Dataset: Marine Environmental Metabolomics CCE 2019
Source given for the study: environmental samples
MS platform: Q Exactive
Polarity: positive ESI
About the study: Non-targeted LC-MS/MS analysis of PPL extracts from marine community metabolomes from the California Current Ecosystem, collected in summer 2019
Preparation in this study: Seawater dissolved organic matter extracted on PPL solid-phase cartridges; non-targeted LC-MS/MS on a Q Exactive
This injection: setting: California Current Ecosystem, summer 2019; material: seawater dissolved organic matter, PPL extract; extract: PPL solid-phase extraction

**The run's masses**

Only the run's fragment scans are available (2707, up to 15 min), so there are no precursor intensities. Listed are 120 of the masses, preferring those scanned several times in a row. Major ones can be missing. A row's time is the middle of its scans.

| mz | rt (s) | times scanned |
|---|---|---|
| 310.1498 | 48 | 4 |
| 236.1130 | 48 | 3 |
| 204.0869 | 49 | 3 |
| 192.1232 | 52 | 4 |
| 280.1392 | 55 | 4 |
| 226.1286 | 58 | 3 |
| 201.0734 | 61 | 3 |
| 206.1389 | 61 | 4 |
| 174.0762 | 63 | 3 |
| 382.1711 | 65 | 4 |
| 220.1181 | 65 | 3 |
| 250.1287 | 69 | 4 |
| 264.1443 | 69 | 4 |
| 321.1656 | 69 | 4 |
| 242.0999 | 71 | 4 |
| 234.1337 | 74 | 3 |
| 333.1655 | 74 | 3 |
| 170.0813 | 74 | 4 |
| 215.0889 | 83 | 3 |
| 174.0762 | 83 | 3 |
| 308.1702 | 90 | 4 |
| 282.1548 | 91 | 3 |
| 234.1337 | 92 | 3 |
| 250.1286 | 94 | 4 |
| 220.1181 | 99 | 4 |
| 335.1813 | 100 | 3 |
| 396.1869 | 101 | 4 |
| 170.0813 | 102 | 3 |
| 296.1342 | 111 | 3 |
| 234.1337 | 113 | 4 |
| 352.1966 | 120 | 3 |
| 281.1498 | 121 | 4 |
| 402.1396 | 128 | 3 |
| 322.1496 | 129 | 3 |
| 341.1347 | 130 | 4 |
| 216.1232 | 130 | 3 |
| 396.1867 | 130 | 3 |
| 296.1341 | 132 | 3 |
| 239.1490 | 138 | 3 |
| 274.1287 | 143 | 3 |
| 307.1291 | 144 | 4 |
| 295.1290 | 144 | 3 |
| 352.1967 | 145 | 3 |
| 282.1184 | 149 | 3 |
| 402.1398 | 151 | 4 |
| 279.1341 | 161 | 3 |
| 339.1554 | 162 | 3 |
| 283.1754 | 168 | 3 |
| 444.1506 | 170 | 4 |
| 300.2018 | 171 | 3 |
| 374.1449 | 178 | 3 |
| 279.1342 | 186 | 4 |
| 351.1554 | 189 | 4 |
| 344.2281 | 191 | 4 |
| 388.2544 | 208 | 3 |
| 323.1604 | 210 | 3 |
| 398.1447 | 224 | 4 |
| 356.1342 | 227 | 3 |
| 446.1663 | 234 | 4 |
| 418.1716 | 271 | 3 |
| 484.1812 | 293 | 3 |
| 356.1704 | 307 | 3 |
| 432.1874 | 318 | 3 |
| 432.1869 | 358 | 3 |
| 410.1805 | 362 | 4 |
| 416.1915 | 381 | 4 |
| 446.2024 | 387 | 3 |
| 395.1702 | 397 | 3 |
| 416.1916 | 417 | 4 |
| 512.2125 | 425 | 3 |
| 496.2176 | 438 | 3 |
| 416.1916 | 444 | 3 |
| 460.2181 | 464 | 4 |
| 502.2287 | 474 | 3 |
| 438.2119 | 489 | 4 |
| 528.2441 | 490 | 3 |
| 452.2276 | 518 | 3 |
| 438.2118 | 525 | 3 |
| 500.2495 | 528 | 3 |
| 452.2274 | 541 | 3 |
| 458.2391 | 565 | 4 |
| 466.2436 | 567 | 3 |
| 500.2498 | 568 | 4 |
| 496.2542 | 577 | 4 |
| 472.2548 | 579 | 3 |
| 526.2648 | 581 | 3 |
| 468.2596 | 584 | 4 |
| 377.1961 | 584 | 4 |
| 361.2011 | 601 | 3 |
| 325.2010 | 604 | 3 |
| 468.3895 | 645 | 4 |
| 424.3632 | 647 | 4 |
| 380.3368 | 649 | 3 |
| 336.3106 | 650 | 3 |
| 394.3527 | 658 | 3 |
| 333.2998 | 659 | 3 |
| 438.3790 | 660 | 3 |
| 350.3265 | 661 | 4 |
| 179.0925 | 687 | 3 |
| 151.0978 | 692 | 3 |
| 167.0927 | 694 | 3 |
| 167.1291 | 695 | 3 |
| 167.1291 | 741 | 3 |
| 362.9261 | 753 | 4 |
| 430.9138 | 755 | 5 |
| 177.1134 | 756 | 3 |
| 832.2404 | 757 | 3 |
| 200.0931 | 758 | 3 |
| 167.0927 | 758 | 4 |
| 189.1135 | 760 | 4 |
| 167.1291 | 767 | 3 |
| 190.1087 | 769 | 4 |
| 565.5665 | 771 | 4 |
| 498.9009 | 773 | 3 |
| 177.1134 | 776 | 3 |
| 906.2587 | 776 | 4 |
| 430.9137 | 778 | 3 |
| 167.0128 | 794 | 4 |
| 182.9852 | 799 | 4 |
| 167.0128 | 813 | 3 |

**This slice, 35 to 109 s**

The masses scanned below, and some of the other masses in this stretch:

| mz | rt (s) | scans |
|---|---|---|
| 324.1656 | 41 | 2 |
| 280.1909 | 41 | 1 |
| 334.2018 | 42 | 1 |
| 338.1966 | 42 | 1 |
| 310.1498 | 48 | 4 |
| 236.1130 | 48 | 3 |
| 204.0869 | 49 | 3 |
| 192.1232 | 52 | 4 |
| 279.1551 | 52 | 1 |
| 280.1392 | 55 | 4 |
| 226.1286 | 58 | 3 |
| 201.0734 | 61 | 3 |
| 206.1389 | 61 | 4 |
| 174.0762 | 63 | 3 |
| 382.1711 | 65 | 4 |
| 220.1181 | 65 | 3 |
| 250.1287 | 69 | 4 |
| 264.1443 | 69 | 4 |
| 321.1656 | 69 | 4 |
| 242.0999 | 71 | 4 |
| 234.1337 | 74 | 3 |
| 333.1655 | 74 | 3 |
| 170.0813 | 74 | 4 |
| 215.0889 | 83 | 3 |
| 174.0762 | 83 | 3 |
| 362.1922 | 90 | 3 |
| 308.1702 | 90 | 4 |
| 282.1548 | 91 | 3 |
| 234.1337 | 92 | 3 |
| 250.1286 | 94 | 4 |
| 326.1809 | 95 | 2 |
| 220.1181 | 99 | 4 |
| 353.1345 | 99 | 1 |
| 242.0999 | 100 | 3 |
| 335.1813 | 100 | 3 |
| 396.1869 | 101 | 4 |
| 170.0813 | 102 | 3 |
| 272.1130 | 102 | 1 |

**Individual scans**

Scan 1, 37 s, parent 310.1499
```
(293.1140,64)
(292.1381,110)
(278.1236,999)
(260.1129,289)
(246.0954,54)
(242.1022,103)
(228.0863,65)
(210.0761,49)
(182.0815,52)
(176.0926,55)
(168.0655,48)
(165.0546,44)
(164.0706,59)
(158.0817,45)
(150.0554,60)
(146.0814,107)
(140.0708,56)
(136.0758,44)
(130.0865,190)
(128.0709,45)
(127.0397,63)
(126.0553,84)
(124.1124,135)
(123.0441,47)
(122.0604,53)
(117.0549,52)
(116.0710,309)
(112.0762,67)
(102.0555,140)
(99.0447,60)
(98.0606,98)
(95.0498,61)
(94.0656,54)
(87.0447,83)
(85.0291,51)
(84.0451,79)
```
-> The ion is C12H24NO8+.
Peak assignments:
  84.0451 C4H6NO+
  85.0291 C4H5O2+
  87.0447 C4H7O2+
  94.0656 C6H8N+
  95.0498 C6H7O+
  98.0606 C5H8NO+
  99.0447 C5H7O2+
  102.0555 C4H8NO2+
  112.0762 C6H10NO+
  116.0710 C5H10NO2+
  117.0549 C5H9O3+
  122.0604 C7H8NO+
  123.0441 C7H7O2+
  124.1124 C8H14N+
  126.0553 C6H8NO2+
  127.0397 C6H7O3+
  128.0709 C6H10NO2+
  130.0865 C6H12NO2+
  136.0758 C8H10NO+
  140.0708 C7H10NO2+
  146.0814 C6H12NO3+
  150.0554 C8H8NO2+
  158.0817 C7H12NO3+
  164.0706 C9H10NO2+
  165.0546 C9H9O3+
  168.0655 C8H10NO3+
  176.0926 C7H14NO4+
  182.0815 C9H12NO3+
  210.0761 C10H12NO4+
  242.1022 C11H16NO5+
  260.1129 C11H18NO6+
  278.1236 C11H20NO7+ loss of CH4O

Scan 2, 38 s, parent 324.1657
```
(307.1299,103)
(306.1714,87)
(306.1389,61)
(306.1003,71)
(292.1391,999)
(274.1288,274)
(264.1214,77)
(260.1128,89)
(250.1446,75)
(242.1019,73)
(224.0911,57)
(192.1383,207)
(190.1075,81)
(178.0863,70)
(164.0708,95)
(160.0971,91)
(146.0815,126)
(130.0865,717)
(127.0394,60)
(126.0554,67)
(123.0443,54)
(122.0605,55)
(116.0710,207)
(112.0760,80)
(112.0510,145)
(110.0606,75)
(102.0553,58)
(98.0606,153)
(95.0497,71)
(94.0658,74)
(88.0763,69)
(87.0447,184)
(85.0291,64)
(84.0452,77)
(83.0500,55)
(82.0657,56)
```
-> Likely formula C13H25NO8 ([M+H]+, ion C13H26NO8+). Class: Organooxygen compounds.
Peak assignments:
  82.0657 C5H8N+
  83.0500 C5H7O+
  84.0452 C4H6NO+
  85.0291 C4H5O2+
  87.0447 C4H7O2+
  88.0763 C4H10NO+
  94.0658 C6H8N+
  95.0497 C6H7O+
  98.0606 C5H8NO+
  102.0553 C4H8NO2+
  110.0606 C6H8NO+
  112.0760 C6H10NO+
  116.0710 C5H10NO2+
  122.0605 C7H8NO+
  123.0443 C7H7O2+
  126.0554 C6H8NO2+
  127.0394 C6H7O3+
  130.0865 C6H12NO2+
  146.0815 C6H12NO3+
  160.0971 C7H14NO3+
  164.0708 C9H10NO2+
  178.0863 C10H12NO2+
  190.1075 C8H16NO4+
  192.1383 C12H18NO+
  260.1128 C11H18NO6+
  274.1288 C12H20NO6+
  292.1391 C12H22NO7+ loss of CH4O

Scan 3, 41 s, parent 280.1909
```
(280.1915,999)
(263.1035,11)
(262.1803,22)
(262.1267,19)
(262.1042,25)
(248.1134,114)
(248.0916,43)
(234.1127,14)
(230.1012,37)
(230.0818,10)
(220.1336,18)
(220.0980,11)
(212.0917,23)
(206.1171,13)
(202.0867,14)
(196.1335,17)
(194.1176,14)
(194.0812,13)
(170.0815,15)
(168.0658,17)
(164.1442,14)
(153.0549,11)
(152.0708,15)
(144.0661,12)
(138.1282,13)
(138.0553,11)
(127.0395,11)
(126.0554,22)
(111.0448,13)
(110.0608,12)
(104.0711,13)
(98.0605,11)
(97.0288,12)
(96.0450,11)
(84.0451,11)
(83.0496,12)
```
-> Best ion formula, uncertain: C16H26NO3+. Another ion of the same compound would help confirm this.

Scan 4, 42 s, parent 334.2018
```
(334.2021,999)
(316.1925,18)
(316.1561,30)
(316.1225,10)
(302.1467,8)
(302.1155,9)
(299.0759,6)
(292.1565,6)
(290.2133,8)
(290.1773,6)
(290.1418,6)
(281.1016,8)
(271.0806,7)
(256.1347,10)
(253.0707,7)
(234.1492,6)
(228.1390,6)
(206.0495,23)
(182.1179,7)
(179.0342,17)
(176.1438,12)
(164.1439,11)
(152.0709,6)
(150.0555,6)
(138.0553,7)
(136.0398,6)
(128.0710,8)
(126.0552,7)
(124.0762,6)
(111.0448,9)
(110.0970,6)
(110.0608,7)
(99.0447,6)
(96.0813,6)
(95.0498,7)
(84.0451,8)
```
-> Best ion formula, uncertain: C19H28NO4+. A better scan would help confirm this.
Peak assignments:
  84.0451 C4H6NO+
  95.0498 C6H7O+
  96.0813 C6H10N+
  99.0447 C5H7O2+
  110.0608 C6H8NO+
  110.0970 C7H12N+
  111.0448 C6H7O2+
  124.0762 C7H10NO+
  126.0552 C6H8NO2+
  128.0710 C6H10NO2+
  136.0398 C7H6NO2+
  138.0553 C7H8NO2+
  150.0555 C8H8NO2+
  152.0709 C8H10NO2+
  164.1439 C11H18N+
  176.1438 C12H18N+
  179.0342 C9H7O4+
  182.1179 C10H16NO2+
  228.1390 C15H18NO+
  234.1492 C14H20NO2+
  256.1347 C16H18NO2+
  290.1773 C17H24NO3+ loss of C2H4O
  290.2133 C18H28NO2+ loss of CO2
  292.1565 C16H22NO4+ loss of C3H6
  316.1925 C19H26NO3+ loss of H2O
  334.2021 C19H28NO4+ (precursor)

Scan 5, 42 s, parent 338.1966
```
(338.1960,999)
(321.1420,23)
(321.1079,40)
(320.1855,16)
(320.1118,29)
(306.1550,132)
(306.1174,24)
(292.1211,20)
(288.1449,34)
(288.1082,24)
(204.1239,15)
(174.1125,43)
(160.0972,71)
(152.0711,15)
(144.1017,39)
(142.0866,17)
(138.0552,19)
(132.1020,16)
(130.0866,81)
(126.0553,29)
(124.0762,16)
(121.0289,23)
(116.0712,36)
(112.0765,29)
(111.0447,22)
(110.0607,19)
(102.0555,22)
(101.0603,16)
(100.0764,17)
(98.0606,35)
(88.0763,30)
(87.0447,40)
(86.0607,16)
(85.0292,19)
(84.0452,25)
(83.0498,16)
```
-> Best ion formula, uncertain: C18H28NO5+. Another ion of the same compound would help confirm this.
Peak assignments:
  83.0498 C5H7O+
  84.0452 C4H6NO+
  85.0292 C4H5O2+
  86.0607 C4H8NO+
  87.0447 C4H7O2+
  88.0763 C4H10NO+
  98.0606 C5H8NO+
  100.0764 C5H10NO+
  101.0603 C5H9O2+
  102.0555 C4H8NO2+
  110.0607 C6H8NO+
  111.0447 C6H7O2+
  112.0765 C6H10NO+
  116.0712 C5H10NO2+
  121.0289 C7H5O2+
  124.0762 C7H10NO+
  126.0553 C6H8NO2+
  130.0866 C6H12NO2+
  132.1020 C6H14NO2+
  138.0552 C7H8NO2+
  142.0866 C7H12NO2+
  144.1017 C7H14NO2+
  152.0711 C8H10NO2+
  160.0972 C7H14NO3+
  174.1125 C8H16NO3+
  204.1239 C9H18NO4+
  320.1855 C18H26NO4+ loss of H2O
  338.1960 C18H28NO5+ (precursor)

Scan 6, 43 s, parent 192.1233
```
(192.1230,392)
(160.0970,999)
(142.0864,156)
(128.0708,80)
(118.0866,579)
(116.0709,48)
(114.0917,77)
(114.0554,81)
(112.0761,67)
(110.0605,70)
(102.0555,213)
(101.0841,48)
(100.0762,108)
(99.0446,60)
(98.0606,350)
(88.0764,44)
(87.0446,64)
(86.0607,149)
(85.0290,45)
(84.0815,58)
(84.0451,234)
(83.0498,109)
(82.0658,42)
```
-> The ion is C8H18NO4+. Class: Organooxygen compounds.
Peak assignments:
  82.0658 C5H8N+
  83.0498 C5H7O+
  84.0451 C4H6NO+
  84.0815 C5H10N+
  85.0290 C4H5O2+
  86.0607 C4H8NO+
  87.0446 C4H7O2+
  88.0764 C4H10NO+
  98.0606 C5H8NO+
  99.0446 C5H7O2+
  100.0762 C5H10NO+ loss of C3H8O3
  102.0555 C4H8NO2+ loss of C4H10O2
  110.0605 C6H8NO+
  112.0761 C6H10NO+
  114.0554 C5H8NO2+
  114.0917 C6H12NO+ loss of C2H6O3
  116.0709 C5H10NO2+ loss of C3H8O2
  118.0866 C5H12NO2+ loss of C3H6O2
  128.0708 C6H10NO2+
  142.0864 C7H12NO2+
  160.0970 C7H14NO3+ loss of CH4O
  192.1230 C8H18NO4+ (precursor)

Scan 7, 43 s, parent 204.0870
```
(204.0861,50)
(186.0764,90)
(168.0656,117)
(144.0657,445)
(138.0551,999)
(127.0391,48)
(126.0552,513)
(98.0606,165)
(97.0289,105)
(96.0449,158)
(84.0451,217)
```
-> The ion is C8H14NO5+. Class: Organooxygen compounds. Possibly formed in the source.
Peak assignments:
  84.0451 C4H6NO+
  96.0449 C5H6NO+
  97.0289 C5H5O2+
  98.0606 C5H8NO+
  126.0552 C6H8NO2+ loss of C2H6O3
  127.0391 C6H7O3+ loss of C2H7NO2
  138.0551 C7H8NO2+
  144.0657 C6H10NO3+ loss of C2H4O2
  168.0656 C8H10NO3+ loss of 2 H2O
  186.0764 C8H12NO4+ loss of H2O
  204.0861 C8H14NO5+ (precursor)

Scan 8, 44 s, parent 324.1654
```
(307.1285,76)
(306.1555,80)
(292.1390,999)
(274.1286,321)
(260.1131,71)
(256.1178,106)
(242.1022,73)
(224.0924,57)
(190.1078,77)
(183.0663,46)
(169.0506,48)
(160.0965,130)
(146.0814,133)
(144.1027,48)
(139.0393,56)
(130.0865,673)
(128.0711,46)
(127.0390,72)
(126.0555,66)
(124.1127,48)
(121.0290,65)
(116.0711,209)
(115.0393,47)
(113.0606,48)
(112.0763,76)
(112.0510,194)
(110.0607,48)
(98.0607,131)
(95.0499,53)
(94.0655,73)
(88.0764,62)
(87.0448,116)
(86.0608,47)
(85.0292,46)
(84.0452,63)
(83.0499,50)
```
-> The ion is C13H26NO8+. Class: Organooxygen compounds.
Peak assignments:
  83.0499 C5H7O+
  84.0452 C4H6NO+
  85.0292 C4H5O2+
  86.0608 C4H8NO+
  87.0448 C4H7O2+
  88.0764 C4H10NO+
  94.0655 C6H8N+
  95.0499 C6H7O+
  98.0607 C5H8NO+
  110.0607 C6H8NO+
  112.0763 C6H10NO+
  113.0606 C6H9O2+
  115.0393 C5H7O3+
  116.0711 C5H10NO2+
  121.0290 C7H5O2+
  124.1127 C8H14N+
  126.0555 C6H8NO2+
  127.0390 C6H7O3+
  128.0711 C6H10NO2+
  130.0865 C6H12NO2+
  139.0393 C7H7O3+
  144.1027 C7H14NO2+
  146.0814 C6H12NO3+
  160.0965 C7H14NO3+
  169.0506 C8H9O4+
  190.1078 C8H16NO4+
  224.0924 C11H14NO4+
  260.1131 C11H18NO6+
  274.1286 C12H20NO6+
  292.1390 C12H22NO7+ loss of CH4O
  306.1555 C13H24NO7+ loss of H2O

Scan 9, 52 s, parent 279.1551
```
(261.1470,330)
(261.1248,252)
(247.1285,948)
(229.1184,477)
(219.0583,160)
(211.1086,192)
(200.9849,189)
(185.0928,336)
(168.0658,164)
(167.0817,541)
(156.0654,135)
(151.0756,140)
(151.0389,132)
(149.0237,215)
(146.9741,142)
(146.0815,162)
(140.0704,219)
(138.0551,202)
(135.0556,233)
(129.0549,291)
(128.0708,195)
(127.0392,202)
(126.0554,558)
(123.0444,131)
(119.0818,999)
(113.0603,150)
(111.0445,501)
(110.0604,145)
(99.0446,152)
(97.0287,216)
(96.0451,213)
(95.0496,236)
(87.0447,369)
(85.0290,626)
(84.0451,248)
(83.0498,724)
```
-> Best ion formula, uncertain: C11H23N2O6+.
Peak assignments:
  83.0498 C5H7O+
  84.0451 C4H6NO+
  85.0290 C4H5O2+
  87.0447 C4H7O2+
  95.0496 C6H7O+
  96.0451 C5H6NO+
  97.0287 C5H5O2+
  99.0446 C5H7O2+
  110.0604 C6H8NO+
  111.0445 C6H7O2+
  113.0603 C6H9O2+
  119.0818 C4H11N2O2+
  123.0444 C7H7O2+
  126.0554 C6H8NO2+
  127.0392 C6H7O3+
  128.0708 C6H10NO2+
  129.0549 C6H9O3+
  135.0556 C7H7N2O+
  138.0551 C7H8NO2+
  140.0704 C7H10NO2+
  146.0815 C6H12NO3+
  149.0237 C8H5O3+
  151.0389 C8H7O3+
  151.0756 C9H11O2+
  167.0817 C8H11N2O2+
  168.0658 C8H10NO3+
  185.0928 C8H13N2O3+
  211.1086 C10H15N2O3+
  229.1184 C10H17N2O4+

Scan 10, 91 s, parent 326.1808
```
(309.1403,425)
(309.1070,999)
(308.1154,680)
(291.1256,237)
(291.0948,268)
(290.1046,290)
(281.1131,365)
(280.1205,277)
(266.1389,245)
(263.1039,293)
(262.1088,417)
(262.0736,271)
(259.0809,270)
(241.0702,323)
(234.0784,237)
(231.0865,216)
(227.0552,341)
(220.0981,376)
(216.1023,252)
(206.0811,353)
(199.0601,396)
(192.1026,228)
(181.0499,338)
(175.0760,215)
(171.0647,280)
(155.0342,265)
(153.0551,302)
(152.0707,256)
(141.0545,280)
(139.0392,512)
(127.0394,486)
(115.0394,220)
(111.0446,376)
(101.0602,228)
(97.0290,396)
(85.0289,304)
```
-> Best ion formula, uncertain: C13H28NO8+. Another ion of the same compound would help confirm this.

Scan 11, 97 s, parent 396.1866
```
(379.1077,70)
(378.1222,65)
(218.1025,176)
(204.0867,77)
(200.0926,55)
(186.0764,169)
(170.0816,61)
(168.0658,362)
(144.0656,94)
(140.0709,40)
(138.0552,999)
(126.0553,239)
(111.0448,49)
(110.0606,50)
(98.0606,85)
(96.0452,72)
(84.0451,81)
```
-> Tentatively COC1OC(C)C(OC2OC(CO)C(O)C(OC)C2NC(C)=O)C(O)C1O or a related isomer (C16H29NO10, [M+H]+). Class: Organooxygen compounds.
Peak assignments:
  84.0451 C4H6NO+
  96.0452 C5H6NO+
  98.0606 C5H8NO+
  110.0606 C6H8NO+
  111.0448 C6H7O2+
  126.0553 C6H8NO2+
  138.0552 C7H8NO2+
  140.0709 C7H10NO2+
  144.0656 C6H10NO3+
  168.0658 C8H10NO3+
  170.0816 C8H12NO3+
  186.0764 C8H12NO4+
  200.0926 C9H14NO4+
  204.0867 C8H14NO5+
  218.1025 C9H16NO5+

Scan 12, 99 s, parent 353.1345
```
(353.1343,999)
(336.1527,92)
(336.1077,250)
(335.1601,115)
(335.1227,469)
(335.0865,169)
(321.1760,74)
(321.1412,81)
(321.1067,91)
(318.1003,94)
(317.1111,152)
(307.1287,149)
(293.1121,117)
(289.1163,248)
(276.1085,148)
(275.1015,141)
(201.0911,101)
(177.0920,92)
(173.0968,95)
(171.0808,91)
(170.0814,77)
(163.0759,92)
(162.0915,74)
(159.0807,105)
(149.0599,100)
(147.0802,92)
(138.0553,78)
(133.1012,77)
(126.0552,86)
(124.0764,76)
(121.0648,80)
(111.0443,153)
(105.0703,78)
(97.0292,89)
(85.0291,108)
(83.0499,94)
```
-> The ion is C16H21N2O7+. A better scan would help confirm this.
Peak assignments:
  83.0499 C5H7O+
  85.0291 C4H5O2+
  97.0292 C5H5O2+
  105.0703 C8H9+
  111.0443 C6H7O2+
  121.0648 C8H9O+
  124.0764 C7H10NO+
  126.0552 C6H8NO2+
  133.1012 C10H13+
  138.0553 C7H8NO2+
  147.0802 C10H11O+
  149.0599 C9H9O2+
  159.0807 C11H11O+
  162.0915 C10H12NO+
  163.0759 C10H11O2+
  170.0814 C8H12NO3+
  171.0808 C12H11O+
  173.0968 C12H13O+
  177.0920 C11H13O2+
  201.0911 C13H13O2+
  275.1015 C11H17NO7+•
  276.1085 C11H18NO7+ loss of C5H3N
  289.1163 C12H19NO7+•
  336.1077 C16H18NO7+ loss of NH3
  353.1343 C16H21N2O7+ (precursor)

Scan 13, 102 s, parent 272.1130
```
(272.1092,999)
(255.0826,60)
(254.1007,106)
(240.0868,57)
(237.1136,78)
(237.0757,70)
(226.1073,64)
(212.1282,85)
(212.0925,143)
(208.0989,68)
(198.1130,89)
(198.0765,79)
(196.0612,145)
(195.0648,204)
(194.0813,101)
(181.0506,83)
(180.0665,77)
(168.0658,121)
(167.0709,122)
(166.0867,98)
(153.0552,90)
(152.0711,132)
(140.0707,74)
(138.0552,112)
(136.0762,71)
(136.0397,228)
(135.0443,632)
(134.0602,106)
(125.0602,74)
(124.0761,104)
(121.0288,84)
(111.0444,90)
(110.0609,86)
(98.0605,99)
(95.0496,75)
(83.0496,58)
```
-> Mass differences fit C2H4O2 to 212.0925, C2H2O3 to 198.1130, C3H9NO2 to 181.0506, C6H10O5 to 110.0609. By mass alone: 153.0552 C8H9O3+, 152.0711 C8H10NO2+, 136.0762 C8H10NO+, 125.0602 C7H9O2+, 124.0761 C7H10NO+, 111.0444 C6H7O2+, 110.0609 C6H8NO+, 98.0605 C5H8NO+, 95.0496 C6H7O+, 83.0496 C5H7O+.

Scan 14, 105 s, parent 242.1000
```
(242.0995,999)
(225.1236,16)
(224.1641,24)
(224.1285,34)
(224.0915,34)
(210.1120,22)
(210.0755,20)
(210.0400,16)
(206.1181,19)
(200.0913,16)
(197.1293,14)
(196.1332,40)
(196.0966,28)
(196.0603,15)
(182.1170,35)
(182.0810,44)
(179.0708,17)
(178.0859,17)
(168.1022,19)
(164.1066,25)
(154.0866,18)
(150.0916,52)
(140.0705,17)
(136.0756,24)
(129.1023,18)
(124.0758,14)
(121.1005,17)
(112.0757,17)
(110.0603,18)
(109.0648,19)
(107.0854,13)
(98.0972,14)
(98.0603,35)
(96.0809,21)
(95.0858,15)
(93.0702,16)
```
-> The ion is C9H17NNaO5+. Another ion of the same compound would help confirm this.

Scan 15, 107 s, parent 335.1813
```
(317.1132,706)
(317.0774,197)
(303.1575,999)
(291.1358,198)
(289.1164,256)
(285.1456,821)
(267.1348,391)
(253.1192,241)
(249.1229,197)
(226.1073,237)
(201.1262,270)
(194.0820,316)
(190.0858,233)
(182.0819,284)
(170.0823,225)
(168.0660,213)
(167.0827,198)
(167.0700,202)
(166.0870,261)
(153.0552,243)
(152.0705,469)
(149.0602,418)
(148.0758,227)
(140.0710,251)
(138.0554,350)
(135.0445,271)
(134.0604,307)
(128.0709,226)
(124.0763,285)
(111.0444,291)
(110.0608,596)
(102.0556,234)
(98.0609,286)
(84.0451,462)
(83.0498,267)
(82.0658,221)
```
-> By mass alone: 170.0823 C8H12NO3+, 167.0827 C8H11N2O2+, 140.0710 C7H10NO2+, 128.0709 C6H10NO2+, 124.0763 C7H10NO+, 111.0444 C6H7O2+, 110.0608 C6H8NO+, 102.0556 C4H8NO2+, 98.0609 C5H8NO+, 84.0451 C4H6NO+, 83.0498 C5H7O+, 82.0658 C5H8N+. Possible markers: 84.0451 (glutamate or glutamine fragment).

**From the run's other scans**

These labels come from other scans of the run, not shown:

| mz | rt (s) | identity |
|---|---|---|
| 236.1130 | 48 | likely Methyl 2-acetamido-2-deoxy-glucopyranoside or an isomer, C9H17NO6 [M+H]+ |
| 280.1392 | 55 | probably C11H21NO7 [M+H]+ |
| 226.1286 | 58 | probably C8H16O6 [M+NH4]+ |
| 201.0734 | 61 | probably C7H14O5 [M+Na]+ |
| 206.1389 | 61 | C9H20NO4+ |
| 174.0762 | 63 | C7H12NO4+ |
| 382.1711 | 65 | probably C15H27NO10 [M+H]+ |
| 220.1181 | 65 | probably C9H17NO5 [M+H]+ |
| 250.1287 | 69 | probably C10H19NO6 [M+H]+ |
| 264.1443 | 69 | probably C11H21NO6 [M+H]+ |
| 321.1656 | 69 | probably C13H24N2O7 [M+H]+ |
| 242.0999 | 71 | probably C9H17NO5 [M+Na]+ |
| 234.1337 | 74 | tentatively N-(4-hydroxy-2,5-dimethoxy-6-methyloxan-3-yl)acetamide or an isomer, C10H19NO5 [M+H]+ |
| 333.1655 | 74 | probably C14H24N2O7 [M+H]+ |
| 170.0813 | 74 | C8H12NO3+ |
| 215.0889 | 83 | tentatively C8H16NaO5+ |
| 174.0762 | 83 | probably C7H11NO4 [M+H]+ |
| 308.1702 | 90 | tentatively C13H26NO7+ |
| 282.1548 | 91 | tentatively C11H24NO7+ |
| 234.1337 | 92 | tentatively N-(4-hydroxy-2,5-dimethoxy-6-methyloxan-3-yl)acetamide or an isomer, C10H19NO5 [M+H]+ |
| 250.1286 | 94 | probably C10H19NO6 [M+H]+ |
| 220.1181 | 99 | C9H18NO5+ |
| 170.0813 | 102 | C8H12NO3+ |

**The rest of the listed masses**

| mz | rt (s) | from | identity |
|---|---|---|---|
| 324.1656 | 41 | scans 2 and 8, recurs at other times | probably C13H25NO8 [M+H]+ (perhaps background, or a peak's tail) |
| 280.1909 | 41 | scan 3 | tentatively C16H26NO3+ |
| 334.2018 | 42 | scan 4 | tentatively C19H28NO4+ |
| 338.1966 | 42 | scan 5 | tentatively C18H28NO5+ |
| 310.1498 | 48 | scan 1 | C12H24NO8+ |
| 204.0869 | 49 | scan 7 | C8H14NO5+ |
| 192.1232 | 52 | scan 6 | C8H18NO4+ |
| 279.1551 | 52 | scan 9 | tentatively C11H23N2O6+ |
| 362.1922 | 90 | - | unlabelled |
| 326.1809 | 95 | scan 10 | tentatively C13H28NO8+ |
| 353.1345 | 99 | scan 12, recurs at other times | probably C16H21N2O7+ (perhaps background, or a peak's tail) |
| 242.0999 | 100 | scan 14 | probably C9H17NNaO5+ |
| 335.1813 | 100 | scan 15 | unlabelled |
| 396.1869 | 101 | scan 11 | tentatively COC1OC(C)C(OC2OC(CO)C(O)C(OC)C2NC(C)=O)C(O)C1O or an isomer, C16H29NO10 [M+H]+ |
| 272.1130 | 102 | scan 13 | unlabelled |